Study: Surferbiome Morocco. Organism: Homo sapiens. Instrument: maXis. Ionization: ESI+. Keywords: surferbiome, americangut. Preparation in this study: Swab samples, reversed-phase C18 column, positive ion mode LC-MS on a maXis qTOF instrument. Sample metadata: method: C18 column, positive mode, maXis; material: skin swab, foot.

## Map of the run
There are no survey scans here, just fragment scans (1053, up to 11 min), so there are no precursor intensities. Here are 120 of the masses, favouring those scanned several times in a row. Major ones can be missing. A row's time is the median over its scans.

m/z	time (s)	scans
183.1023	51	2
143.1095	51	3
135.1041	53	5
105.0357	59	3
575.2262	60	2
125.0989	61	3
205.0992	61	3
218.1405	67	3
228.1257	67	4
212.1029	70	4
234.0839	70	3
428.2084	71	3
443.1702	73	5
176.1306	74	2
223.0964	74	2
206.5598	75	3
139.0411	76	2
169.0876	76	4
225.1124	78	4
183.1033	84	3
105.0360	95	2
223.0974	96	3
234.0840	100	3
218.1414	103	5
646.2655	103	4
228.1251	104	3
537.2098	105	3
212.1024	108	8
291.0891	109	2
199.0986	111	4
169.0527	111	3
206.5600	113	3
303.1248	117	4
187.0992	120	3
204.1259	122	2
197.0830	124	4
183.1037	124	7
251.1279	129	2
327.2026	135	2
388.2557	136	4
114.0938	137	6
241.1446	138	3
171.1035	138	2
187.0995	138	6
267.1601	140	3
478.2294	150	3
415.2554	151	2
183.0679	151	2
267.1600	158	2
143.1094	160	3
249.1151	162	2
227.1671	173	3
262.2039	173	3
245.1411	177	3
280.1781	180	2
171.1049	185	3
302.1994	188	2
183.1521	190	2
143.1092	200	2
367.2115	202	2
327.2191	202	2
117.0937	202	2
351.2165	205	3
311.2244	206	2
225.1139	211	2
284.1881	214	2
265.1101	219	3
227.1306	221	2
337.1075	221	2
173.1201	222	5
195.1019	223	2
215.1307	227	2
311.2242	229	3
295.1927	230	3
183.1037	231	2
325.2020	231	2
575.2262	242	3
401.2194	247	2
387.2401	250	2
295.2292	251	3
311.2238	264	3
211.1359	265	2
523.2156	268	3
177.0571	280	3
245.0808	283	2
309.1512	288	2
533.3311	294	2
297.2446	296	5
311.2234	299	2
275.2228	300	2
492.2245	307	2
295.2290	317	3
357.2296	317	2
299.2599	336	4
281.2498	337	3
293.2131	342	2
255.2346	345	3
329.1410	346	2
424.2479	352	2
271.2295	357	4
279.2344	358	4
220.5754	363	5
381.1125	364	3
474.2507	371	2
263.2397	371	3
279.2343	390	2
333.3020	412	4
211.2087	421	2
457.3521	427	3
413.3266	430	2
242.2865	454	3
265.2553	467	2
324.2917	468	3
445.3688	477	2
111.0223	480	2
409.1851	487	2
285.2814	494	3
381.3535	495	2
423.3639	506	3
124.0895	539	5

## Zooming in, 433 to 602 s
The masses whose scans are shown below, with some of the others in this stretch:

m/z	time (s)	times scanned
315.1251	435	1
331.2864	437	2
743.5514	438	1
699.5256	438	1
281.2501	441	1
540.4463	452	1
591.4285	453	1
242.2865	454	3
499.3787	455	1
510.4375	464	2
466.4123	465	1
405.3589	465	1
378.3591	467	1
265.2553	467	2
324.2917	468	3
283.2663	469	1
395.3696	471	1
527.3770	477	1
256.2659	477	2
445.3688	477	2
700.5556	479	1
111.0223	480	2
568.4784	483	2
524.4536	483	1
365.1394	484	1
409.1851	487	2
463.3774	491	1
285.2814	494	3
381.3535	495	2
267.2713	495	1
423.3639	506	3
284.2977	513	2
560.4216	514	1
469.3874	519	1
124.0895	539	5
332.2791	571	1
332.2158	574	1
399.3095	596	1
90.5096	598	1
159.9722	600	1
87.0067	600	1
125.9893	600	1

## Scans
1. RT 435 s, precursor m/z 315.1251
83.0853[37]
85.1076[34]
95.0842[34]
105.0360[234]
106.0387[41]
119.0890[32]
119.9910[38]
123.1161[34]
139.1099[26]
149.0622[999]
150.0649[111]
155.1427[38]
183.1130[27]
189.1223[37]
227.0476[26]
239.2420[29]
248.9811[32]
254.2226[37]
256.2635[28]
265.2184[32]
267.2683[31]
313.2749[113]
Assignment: The ion is C18H19O5+. This ion alone may not settle the call.

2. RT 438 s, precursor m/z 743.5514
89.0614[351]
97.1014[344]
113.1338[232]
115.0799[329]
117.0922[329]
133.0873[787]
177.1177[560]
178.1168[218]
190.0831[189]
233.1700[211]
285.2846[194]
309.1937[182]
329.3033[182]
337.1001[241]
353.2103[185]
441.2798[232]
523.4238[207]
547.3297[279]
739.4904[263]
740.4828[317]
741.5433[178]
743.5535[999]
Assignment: Low-mass fragments fit 113.1338 C8H17+, 97.1014 C7H13+, 89.0614 C4H9O2+.

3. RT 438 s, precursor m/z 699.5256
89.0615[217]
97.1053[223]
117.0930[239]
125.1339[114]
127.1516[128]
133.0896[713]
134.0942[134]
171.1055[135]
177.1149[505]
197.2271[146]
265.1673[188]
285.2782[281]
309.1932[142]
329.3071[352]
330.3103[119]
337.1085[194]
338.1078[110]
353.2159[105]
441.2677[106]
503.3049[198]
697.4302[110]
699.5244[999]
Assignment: Low-mass fragments fit 125.1339 C9H17+, 89.0615 C4H9O2+.

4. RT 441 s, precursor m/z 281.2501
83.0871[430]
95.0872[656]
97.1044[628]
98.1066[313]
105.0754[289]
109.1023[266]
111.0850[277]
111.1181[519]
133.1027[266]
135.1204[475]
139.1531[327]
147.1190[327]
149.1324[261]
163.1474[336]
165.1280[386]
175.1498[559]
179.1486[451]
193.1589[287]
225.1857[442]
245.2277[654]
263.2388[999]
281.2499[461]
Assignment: Fragment formulas: 263.2388 C18H31O+, 245.2277 C18H29+, 95.0872 C7H11+. The ion is C18H33O2+.

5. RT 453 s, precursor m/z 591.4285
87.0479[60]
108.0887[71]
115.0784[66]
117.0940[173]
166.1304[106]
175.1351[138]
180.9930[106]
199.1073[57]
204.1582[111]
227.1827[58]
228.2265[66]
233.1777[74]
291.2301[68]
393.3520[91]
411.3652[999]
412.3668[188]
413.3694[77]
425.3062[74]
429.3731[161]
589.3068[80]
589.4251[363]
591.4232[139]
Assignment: Losses from the precursor: C6H10O5 to 429.3731, C6H12O6 to 411.3652. Assigned product ions: 429.3731 C29H49O2+, 411.3652 C29H47O+, 393.3520 C29H45+, 233.1777 C12H25O4+, 227.1827 C17H23+, 175.1351 C9H19O3+. Best ion formula, uncertain: C35H59O7+.

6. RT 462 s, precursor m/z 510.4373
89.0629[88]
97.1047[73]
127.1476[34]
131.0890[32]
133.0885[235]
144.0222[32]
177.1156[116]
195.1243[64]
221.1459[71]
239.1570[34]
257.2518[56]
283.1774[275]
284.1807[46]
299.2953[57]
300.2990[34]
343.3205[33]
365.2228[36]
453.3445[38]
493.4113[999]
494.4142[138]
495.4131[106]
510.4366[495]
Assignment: Losses from the precursor: NH3 to 493.4113. Fragments: 493.4113 C27H57O7+, 283.1774 C12H27O7+, 195.1243 C8H19O5+. [M+NH4]+ of C27H56O7; a weak lead is CCCCCCCCCCCCCCCOCCOCCOCCOCCOCCOCCO or something close to it.

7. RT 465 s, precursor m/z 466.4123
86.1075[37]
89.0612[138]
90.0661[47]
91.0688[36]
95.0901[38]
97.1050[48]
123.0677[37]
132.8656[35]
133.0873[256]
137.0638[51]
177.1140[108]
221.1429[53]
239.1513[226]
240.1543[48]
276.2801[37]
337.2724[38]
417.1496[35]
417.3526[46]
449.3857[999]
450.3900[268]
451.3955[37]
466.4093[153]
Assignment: Losses from the precursor: NH3 to 449.3857. Assigned product ions: 449.3857 C25H53O6+, 239.1513 C10H23O6+. [M+NH4]+ of C25H52O6; a weak lead is CCCCCCCCCCCCCCCOCCOCCOCCOCCOCCO or something close to it. Likely class: Organooxygen compounds.

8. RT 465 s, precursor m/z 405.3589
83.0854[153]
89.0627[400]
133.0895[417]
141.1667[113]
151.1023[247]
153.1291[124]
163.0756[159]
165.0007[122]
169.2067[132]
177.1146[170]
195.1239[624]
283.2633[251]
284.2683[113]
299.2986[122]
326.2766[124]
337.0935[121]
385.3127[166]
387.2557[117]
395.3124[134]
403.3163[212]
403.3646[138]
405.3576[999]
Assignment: Best ion formula, uncertain: C23H49O5+. This ion alone may not settle the call.

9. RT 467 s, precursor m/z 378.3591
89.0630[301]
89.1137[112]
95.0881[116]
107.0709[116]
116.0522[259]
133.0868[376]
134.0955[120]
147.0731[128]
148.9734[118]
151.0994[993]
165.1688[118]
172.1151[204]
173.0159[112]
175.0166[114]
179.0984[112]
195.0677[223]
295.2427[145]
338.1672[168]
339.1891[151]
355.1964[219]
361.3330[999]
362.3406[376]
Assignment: Losses from the precursor: NH3 to 361.3330. The ion is C21H48NO4+. A better scan would help confirm this.

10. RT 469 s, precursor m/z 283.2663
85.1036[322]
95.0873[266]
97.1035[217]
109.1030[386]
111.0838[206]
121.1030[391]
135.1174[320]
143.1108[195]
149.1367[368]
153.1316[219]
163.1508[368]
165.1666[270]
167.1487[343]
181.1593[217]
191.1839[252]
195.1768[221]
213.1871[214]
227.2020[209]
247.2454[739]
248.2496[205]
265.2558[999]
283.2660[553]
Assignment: Peaks explained: 265.2558 C18H33O+, 247.2454 C18H31+, 121.1030 C9H13+, 109.1030 C8H13+. The ion is C18H35O2+.

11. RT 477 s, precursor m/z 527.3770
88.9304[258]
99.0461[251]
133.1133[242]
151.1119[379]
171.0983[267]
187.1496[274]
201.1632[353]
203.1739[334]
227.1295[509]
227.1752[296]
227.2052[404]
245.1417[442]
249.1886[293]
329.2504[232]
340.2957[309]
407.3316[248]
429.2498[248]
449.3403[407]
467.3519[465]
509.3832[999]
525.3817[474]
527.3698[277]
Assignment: Fragment formulas: 467.3519 C31H47O3+, 245.1417 C12H21O5+, 227.1295 C12H19O4+, 151.1119 C10H15O+. Best ion formula, uncertain: C33H51O5+.

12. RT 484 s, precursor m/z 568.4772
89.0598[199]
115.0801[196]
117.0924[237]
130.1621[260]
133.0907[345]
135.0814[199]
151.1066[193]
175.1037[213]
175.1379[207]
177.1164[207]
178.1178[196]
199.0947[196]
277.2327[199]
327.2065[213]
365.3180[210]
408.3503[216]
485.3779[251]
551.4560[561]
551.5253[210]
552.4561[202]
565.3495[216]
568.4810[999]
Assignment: Losses from the precursor: NH3 to 551.4560. Best ion formula, uncertain: C30H66NO8+. The call may need more than this one scan.

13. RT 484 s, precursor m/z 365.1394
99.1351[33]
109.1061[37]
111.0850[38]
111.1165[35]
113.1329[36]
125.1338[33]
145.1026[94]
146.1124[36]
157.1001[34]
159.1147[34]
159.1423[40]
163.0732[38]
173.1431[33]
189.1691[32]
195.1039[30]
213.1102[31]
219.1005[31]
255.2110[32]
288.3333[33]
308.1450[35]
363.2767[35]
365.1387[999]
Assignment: The ion is C20H22NaO5+. This ion alone may not settle the call.

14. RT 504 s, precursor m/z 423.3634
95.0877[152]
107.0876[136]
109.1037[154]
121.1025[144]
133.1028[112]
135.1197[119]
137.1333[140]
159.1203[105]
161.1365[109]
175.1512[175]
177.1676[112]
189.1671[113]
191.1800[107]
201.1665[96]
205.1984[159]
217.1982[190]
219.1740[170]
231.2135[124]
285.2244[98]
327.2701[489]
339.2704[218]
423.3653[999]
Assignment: Likely formula C30H46O ([M+H]+, ion C30H47O+).

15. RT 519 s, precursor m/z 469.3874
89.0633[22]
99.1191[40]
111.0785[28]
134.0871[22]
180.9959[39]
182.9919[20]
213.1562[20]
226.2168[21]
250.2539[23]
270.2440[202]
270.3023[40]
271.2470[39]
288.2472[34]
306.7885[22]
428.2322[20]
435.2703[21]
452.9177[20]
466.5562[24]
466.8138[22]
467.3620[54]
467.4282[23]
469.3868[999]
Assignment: Best ion formula, uncertain: C26H54NaO5+. This ion alone may not settle the call.

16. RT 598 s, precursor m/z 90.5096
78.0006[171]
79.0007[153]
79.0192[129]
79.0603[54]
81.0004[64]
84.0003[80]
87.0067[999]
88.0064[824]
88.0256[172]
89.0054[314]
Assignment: Not annotated.

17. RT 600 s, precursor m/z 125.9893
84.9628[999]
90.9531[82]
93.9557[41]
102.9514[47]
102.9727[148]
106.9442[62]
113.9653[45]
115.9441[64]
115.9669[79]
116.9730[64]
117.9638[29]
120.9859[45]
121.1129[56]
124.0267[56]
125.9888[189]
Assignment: Likely inorganic or metal-containing ion.

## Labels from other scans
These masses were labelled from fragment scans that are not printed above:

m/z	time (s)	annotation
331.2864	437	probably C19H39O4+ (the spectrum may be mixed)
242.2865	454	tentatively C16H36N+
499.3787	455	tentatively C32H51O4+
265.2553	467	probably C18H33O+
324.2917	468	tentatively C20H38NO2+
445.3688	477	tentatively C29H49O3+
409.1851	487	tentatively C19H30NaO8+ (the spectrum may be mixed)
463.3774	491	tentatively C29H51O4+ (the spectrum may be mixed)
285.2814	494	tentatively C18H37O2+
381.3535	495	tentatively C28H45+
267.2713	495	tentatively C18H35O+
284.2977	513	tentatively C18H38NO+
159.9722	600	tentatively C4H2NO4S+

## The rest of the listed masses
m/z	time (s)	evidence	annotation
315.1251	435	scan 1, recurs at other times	probably C18H19O5+ (perhaps background, or a peak's tail)
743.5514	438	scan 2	not assigned
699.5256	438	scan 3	not assigned
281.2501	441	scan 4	C18H33O2+
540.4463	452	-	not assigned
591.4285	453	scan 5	tentatively C35H59O7+
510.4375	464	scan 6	tentatively CCCCCCCCCCCCCCCOCCOCCOCCOCCOCCOCCO or an isomer, C27H56O7 [M+NH4]+, usually a lab contaminant
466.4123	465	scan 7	tentatively CCCCCCCCCCCCCCCOCCOCCOCCOCCOCCO or an isomer, C25H52O6 [M+NH4]+, usually a lab contaminant
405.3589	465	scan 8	tentatively C23H49O5+
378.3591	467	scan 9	probably C21H48NO4+
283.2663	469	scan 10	C18H35O2+
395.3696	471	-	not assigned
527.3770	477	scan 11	tentatively C33H51O5+
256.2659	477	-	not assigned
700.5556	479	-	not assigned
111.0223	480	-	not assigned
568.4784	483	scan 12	tentatively C30H66NO8+
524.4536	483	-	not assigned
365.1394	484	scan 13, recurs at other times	probably C20H22NaO5+ (perhaps background, or a peak's tail)
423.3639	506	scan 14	probably C30H46O [M+H]+
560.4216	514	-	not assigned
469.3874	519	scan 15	tentatively C26H54NaO5+
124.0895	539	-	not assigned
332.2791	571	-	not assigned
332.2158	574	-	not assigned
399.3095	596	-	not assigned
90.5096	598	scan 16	not assigned
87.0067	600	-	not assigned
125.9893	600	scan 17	probably an inorganic or metal-containing ion